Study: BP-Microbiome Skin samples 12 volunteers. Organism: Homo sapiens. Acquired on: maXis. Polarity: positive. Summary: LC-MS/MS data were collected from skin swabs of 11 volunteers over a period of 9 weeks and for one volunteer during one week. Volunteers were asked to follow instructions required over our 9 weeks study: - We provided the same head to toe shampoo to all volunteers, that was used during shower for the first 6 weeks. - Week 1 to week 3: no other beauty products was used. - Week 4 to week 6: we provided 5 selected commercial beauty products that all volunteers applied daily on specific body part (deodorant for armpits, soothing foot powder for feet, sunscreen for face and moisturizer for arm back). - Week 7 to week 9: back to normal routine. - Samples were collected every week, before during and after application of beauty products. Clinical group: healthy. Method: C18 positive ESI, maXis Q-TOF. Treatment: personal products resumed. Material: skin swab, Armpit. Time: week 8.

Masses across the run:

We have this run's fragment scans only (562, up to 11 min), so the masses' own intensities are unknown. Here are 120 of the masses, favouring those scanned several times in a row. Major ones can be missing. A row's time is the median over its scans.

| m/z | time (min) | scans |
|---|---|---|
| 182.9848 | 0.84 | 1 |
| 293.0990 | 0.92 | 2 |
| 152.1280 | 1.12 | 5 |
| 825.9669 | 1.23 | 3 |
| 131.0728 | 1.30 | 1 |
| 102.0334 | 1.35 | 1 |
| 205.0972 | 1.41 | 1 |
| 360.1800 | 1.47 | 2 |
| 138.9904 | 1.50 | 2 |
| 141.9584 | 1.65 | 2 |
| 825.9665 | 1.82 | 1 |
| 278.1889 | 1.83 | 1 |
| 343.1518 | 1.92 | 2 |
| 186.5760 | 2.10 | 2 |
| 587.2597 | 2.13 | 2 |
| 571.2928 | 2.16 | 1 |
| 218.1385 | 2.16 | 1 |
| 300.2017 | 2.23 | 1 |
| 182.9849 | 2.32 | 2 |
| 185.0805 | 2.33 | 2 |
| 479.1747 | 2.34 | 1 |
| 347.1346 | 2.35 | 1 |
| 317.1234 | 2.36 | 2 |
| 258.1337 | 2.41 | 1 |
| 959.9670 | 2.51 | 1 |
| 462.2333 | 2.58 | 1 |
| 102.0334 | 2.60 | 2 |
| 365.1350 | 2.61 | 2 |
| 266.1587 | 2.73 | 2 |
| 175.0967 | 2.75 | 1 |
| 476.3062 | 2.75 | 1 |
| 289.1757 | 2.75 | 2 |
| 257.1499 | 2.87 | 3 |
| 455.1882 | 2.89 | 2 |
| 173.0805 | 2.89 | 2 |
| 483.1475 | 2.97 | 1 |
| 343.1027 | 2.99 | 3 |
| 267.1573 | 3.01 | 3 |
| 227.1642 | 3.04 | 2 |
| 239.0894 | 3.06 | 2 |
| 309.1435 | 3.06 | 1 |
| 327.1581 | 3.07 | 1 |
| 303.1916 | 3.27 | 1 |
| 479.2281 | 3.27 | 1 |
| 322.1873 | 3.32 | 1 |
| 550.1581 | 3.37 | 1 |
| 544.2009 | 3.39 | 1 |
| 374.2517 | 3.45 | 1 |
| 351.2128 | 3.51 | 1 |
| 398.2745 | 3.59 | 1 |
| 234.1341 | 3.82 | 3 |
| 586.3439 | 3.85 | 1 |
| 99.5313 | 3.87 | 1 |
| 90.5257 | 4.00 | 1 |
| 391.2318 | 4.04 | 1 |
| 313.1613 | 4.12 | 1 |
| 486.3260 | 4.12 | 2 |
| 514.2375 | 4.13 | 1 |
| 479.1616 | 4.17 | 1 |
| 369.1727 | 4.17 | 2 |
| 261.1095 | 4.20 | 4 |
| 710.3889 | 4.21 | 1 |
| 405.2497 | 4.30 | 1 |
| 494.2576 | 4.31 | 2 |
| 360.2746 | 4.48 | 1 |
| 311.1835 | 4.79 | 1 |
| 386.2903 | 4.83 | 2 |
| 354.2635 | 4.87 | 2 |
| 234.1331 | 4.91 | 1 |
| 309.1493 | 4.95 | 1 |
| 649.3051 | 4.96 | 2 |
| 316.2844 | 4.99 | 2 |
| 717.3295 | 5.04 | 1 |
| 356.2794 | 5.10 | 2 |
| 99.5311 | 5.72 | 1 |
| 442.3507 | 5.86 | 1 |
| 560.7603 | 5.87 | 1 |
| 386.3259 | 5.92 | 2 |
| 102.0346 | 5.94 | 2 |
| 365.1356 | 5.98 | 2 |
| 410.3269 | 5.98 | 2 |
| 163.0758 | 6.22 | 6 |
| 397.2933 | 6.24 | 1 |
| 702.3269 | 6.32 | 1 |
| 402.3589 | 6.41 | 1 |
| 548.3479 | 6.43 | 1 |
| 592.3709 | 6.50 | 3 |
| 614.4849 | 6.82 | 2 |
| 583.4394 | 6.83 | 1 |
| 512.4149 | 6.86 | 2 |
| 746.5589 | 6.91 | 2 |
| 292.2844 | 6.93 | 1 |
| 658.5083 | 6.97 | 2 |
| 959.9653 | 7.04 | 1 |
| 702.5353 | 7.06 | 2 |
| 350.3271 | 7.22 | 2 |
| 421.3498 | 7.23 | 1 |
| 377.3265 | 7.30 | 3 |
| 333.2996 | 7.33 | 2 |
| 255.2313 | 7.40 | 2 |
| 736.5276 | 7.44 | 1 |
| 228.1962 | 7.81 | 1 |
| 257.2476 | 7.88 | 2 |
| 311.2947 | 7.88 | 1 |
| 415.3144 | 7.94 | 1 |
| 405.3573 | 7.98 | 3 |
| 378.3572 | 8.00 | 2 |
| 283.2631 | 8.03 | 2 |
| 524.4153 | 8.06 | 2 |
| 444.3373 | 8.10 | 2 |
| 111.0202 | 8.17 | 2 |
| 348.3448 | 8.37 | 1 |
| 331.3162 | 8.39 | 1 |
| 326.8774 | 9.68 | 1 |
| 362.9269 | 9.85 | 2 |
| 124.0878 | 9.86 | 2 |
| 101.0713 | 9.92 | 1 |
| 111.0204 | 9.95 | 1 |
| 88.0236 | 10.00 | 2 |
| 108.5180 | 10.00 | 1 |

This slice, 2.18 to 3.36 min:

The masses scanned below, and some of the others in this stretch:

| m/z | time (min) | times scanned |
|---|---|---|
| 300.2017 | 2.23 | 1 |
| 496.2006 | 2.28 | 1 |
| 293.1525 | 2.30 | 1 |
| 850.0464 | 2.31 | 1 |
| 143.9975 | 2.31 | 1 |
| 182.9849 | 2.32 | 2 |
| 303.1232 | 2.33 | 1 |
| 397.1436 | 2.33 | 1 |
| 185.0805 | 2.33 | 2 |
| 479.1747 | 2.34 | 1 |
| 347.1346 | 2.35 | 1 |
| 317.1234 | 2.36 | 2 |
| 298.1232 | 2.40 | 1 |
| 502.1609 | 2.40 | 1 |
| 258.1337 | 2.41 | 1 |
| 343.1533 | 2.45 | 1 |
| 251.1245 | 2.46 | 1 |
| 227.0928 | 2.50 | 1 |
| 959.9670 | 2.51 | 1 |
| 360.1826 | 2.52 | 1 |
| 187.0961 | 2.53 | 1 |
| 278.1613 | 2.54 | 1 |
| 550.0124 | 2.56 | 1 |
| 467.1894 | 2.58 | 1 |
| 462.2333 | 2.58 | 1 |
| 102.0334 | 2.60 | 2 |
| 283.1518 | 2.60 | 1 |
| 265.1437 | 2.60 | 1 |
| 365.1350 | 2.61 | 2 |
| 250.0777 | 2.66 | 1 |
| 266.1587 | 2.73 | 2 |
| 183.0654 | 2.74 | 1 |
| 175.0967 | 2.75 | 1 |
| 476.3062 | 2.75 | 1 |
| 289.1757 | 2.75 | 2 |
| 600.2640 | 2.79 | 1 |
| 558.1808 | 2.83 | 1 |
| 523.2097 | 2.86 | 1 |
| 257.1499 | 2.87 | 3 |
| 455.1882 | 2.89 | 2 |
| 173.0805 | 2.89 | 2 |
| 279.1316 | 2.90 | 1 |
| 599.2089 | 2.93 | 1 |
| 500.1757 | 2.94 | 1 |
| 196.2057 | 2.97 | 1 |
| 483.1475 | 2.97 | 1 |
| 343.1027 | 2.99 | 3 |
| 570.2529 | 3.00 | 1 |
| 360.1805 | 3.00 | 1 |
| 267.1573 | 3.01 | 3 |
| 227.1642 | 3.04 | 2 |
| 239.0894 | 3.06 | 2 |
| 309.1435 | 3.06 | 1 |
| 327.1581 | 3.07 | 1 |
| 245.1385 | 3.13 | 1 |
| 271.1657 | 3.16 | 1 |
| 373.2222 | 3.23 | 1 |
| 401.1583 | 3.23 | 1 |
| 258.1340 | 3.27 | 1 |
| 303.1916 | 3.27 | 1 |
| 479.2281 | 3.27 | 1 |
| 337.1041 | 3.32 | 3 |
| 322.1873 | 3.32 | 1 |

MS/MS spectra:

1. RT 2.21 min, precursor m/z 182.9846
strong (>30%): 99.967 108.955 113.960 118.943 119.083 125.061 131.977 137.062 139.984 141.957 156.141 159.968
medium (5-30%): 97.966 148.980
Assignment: Reads as inorganic or metal-containing ion. A better scan would help confirm this. (p = 0.78)

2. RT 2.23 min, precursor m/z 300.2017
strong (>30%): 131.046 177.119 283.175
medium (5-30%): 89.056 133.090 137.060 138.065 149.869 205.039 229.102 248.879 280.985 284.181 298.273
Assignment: Tentative composition C12H30NO7+. Another ion of the same compound would help confirm this. Some main peaks are unassigned, so the spectrum may be mixed.

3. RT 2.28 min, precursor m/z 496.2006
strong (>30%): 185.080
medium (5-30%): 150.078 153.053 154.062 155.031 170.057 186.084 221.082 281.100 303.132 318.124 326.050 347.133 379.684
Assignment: C20H34NO13+; most likely C20H30O13 as [M+NH4]+. No structure assigned. (p = 0.82).
Peak formulas, by exact mass:
  347.133 = C15H23O9+
  221.082 = C12H13O4+
  185.080 = C9H13O4+
  153.053 = C8H9O3+

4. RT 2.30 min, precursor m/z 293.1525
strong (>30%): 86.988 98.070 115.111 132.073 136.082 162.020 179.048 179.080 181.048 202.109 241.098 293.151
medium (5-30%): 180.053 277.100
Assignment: Tentative composition C12H25N2O4S+.

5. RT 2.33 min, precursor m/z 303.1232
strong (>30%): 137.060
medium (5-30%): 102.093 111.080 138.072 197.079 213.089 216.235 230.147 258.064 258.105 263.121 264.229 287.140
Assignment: Tentative composition C17H19O5+. (p = 0.73).
Peak formulas, by exact mass:
  213.089 = C14H13O2+ (C3H6O3 lost)
  197.079 = C10H13O4+
  137.060 = C8H9O2+
  111.080 = C7H11O+

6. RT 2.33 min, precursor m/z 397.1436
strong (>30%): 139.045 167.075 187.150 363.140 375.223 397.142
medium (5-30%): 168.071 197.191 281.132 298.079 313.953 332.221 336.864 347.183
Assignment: Candidate ion formulas, none certain: C18H25N2O6S+, score 0.08. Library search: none.

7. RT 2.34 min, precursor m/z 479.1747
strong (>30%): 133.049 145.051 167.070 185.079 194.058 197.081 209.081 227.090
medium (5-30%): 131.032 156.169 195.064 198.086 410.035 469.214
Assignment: Tentative composition C20H31O13+.

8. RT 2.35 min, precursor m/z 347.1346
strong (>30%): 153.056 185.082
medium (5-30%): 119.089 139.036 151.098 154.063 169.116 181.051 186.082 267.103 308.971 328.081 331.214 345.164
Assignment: C15H23O9+; most likely C15H22O9 as [M+H]+. No structure assigned. (p = 0.89).
Peak formulas, by exact mass:
  185.082 = C9H13O4+
  153.056 = C8H9O3+

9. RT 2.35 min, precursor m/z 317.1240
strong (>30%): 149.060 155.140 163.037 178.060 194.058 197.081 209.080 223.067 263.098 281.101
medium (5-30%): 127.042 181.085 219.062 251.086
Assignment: Tentative composition C14H21O8+. A better scan would help confirm this. Some main peaks are unassigned, so the spectrum may be mixed.

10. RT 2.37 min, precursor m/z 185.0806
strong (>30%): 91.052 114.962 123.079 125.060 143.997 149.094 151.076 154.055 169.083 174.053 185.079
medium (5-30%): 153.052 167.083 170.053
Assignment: Tentative composition C9H13O4+. Some main peaks are unassigned, so the spectrum may be mixed.

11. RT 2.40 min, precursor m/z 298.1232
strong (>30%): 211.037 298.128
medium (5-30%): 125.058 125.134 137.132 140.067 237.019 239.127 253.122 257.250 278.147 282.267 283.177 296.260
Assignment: Tentative composition C12H21NNaO6+. Another ion of the same compound would help confirm this.

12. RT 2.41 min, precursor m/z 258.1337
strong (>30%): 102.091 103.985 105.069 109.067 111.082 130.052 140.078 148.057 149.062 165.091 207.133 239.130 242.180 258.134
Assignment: Tentative composition C12H20NO5+. Another ion of the same compound would help confirm this. Some main peaks are unassigned, so the spectrum may be mixed.

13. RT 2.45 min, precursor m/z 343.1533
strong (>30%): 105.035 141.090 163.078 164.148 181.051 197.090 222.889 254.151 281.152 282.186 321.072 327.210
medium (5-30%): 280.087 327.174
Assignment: Tentative composition C20H23O5+. Some main peaks are unassigned, so the spectrum may be mixed.

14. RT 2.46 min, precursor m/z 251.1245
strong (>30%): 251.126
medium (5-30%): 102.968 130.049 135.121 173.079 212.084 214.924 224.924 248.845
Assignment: Tentative composition C12H20NaO4+. A better scan would help confirm this.

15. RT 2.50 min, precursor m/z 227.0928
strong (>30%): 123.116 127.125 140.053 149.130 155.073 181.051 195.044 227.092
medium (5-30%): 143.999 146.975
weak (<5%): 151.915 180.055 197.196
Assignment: Composition C11H15O5+; not identified further. A better scan would help confirm this. Some main peaks are unassigned, so the spectrum may be mixed.

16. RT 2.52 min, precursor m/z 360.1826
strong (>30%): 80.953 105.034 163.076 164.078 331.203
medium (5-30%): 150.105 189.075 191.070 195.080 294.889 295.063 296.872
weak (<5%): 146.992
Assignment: Tentative composition C20H26NO5+. A better scan would help confirm this. (p = 0.73).
Peak formulas, by exact mass:
  195.080 = C14H11O+
  191.070 = C11H11O3+
  189.075 = C8H13O5+
  163.076 = C10H11O2+
  105.034 = C7H5O+

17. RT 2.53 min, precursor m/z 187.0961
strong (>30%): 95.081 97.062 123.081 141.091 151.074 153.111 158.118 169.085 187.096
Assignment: C9H15O4+; most likely C9H14O4 as [M+H]+. No structure assigned. (p = 0.91).
Peak formulas, by exact mass:
  187.096 = C9H15O4+ (precursor)
  169.085 = C9H13O3+ (H2O lost)
  151.074 = C9H11O2+ (2 H2O lost)
  141.091 = C8H13O2+ (CH2O2 lost)
  123.081 = C8H11O+ (CH2O2 + H2O lost)

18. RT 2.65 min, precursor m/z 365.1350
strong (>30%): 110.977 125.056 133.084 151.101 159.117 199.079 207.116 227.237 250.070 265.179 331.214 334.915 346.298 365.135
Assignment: Tentative composition C20H22NaO5+. Another ion of the same compound would help confirm this. Some main peaks are unassigned, so the spectrum may be mixed.

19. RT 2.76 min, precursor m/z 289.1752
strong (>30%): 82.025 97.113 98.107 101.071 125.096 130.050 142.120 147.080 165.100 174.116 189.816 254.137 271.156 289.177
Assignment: Composition C13H25N2O5+; not identified further. A better scan would help confirm this.

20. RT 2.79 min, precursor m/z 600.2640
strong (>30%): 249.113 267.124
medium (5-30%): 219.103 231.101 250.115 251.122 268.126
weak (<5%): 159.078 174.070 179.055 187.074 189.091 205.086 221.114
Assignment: Level 3: C28H38O13 | [M+NH4]+ | Lyoniresinol 9'-glucoside or isomer | COc1cc(C2c3c(cc(OC)c(O)c3OC)CC(CO)C2COC2OC(CO)C(O)C(O)C2O)cc(OC)c1O The spectrum does not separate it from COc1cc(C2c3cc(OC)c(OC4OC(CO)C(O)C(O)C4O)c(OC)c3CC(CO)C2CO)cc(OC)c1O. (Lignan glycosides).
Peak formulas, by exact mass:
  267.124 = C14H19O5+
  249.113 = C14H17O4+
  231.101 = C14H15O3+
  219.103 = C13H15O3+
  189.091 = C12H13O2+
  187.074 = C12H11O2+

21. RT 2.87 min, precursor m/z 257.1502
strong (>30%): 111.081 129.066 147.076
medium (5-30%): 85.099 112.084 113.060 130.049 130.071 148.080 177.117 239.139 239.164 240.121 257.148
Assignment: C12H21N2O4+; most likely C12H20N2O4 as [M+H]+. No structure assigned. (p = 0.94). Class: Carboxylic acids and derivatives.
Peak formulas, by exact mass:
  257.148 = C12H21N2O4+ (precursor)
  240.121 = C12H18NO4+ (NH3 lost)
  239.139 = C12H19N2O3+ (H2O lost)
  147.076 = C5H11N2O3+
  130.049 = C5H8NO3+
  129.066 = C5H9N2O2+
  113.060 = C6H9O2+
  111.081 = C7H11O+

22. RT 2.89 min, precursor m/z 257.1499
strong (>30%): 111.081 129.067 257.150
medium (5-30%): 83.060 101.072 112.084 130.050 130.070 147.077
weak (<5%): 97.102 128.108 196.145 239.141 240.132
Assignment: C12H21N2O4+; most likely C12H20N2O4 as [M+H]+. No structure assigned. (p = 0.97). Class: Carboxylic acids and derivatives.
Peak formulas, by exact mass:
  257.150 = C12H21N2O4+ (precursor)
  147.077 = C5H11N2O3+
  130.050 = C5H8NO3+
  129.067 = C5H9N2O2+
  128.108 = C7H14NO+
  111.081 = C7H11O+
  83.060 = C4H7N2+

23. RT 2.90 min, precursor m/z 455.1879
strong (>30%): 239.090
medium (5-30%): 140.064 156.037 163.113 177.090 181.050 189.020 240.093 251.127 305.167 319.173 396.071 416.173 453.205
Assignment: Tentative composition C20H32NaO10+. Another ion of the same compound would help confirm this. (p = 0.76).
Peak formulas, by exact mass:
  181.050 = C9H9O4+
  177.090 = C11H13O2+

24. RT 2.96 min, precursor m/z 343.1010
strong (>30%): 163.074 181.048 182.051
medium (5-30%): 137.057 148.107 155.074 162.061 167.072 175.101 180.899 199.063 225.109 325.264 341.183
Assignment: Tentative composition C15H19O9+. A better scan would help confirm this. Some main peaks are unassigned, so the spectrum may be mixed.

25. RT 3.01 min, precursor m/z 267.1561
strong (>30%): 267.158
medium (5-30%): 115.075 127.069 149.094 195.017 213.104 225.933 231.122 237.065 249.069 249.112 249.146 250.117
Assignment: Tentative composition C13H24NaO4+. Another ion of the same compound would help confirm this.

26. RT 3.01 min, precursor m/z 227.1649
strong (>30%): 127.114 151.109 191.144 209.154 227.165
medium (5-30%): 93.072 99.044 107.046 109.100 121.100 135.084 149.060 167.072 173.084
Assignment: C13H23O3+; most likely C13H22O3 as [M+H]+. No structure assigned. Some main peaks are unassigned, so the spectrum may be mixed.

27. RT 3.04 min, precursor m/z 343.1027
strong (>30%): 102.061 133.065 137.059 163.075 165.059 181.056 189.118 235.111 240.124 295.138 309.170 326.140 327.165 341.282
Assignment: Tentative composition C15H19O9+. A better scan would help confirm this. Some main peaks are unassigned, so the spectrum may be mixed.

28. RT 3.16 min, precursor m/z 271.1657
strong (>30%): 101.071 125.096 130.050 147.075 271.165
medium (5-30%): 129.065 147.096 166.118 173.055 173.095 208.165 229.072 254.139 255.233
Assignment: Composition C13H23N2O4+; not identified further. (p = 0.99). Class: Carboxylic acids and derivatives.
Peak formulas, by exact mass:
  271.165 = C13H23N2O4+ (precursor)
  254.139 = C13H20NO4+ (NH3 lost)
  173.095 = C12H13O+
  173.055 = C6H9N2O4+ (C7H14 lost)
  147.075 = C5H11N2O3+
  130.050 = C5H8NO3+
  129.065 = C5H9N2O2+
  125.096 = C8H13O+
  101.071 = C4H9N2O+

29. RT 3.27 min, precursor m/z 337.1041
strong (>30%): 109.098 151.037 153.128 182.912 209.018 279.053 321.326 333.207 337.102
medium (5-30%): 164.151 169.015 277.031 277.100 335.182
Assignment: Tentative composition C18H18NaO5+. Another ion of the same compound would help confirm this. Some main peaks are unassigned, so the spectrum may be mixed.

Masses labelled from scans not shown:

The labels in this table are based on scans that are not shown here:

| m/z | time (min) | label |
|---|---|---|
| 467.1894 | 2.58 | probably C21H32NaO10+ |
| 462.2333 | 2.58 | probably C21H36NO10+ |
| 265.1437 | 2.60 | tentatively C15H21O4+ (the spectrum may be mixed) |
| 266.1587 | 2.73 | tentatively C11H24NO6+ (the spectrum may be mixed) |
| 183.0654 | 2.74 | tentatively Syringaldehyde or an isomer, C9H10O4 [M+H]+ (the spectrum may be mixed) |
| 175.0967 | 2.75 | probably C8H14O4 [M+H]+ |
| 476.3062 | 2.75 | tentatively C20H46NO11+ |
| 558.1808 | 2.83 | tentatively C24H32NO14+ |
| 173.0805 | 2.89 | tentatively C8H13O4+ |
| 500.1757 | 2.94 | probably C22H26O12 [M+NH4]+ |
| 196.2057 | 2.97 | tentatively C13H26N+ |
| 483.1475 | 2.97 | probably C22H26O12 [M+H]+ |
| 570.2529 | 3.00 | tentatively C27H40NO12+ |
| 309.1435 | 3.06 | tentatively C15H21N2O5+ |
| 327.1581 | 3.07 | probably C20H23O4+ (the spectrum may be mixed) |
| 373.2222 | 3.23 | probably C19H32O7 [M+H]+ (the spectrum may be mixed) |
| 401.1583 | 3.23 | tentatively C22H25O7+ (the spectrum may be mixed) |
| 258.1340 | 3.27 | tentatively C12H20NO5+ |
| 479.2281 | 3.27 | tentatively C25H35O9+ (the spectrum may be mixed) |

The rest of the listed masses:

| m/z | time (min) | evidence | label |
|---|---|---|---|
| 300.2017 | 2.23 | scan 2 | tentatively C12H30NO7+ (the spectrum may be mixed) |
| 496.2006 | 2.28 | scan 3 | probably C20H30O13 [M+NH4]+ |
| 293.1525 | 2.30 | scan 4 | tentatively C12H25N2O4S+ |
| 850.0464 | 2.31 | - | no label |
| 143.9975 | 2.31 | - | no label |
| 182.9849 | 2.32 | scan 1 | probably an inorganic or metal-containing ion |
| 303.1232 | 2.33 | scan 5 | tentatively C17H19O5+ |
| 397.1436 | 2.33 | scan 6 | no label |
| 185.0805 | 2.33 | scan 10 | tentatively C9H13O4+ (the spectrum may be mixed) |
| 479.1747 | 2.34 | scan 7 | tentatively C20H31O13+ |
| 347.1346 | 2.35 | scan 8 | probably C15H22O9 [M+H]+ |
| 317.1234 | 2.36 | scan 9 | tentatively C14H21O8+ (the spectrum may be mixed) |
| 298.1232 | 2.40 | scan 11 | tentatively C12H21NNaO6+ |
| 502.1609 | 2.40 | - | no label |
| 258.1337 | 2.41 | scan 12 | tentatively C12H20NO5+ (the spectrum may be mixed) |
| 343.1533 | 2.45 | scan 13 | tentatively C20H23O5+ (the spectrum may be mixed) |
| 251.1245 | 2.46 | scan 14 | tentatively C12H20NaO4+ |
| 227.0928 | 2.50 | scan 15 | probably C11H15O5+ (the spectrum may be mixed) |
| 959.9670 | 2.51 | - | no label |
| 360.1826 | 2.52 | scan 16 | tentatively C20H26NO5+ |
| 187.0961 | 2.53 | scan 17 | probably C9H14O4 [M+H]+ |
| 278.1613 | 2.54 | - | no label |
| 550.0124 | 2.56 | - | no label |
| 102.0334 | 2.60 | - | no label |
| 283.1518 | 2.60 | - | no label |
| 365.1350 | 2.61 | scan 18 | tentatively C20H22NaO5+ (the spectrum may be mixed) |
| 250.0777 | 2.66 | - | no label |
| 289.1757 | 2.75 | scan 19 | probably C13H25N2O5+ |
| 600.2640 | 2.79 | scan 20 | tentatively Lyoniresinol 9'-glucoside or an isomer, C28H38O13 [M+NH4]+ |
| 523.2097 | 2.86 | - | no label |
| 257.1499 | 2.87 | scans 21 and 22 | probably C12H20N2O4 [M+H]+ |
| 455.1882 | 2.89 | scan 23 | tentatively C20H32NaO10+ |
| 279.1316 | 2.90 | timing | probably [M+Na]+ of the molecule that gives 257.1499 (C12H20N2O4) |
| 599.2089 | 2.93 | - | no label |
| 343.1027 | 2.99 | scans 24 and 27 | tentatively C15H19O9+ (the spectrum may be mixed) |
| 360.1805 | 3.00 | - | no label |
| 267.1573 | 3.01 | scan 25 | tentatively C13H24NaO4+ |
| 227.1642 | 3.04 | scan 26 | probably C13H22O3 [M+H]+ (the spectrum may be mixed) |
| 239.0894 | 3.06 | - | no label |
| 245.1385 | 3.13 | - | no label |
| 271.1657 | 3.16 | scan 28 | C13H23N2O4+ |
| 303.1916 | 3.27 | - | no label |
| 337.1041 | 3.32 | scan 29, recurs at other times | tentatively C18H18NaO5+ (the spectrum may be mixed) (perhaps background, or a peak's tail) |
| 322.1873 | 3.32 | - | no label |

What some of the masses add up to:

- At 2.87 min, 2 masses probably come from one molecule, C12H20N2O4: 257.1499 [M+H]+ and 279.1316 [M+Na]+.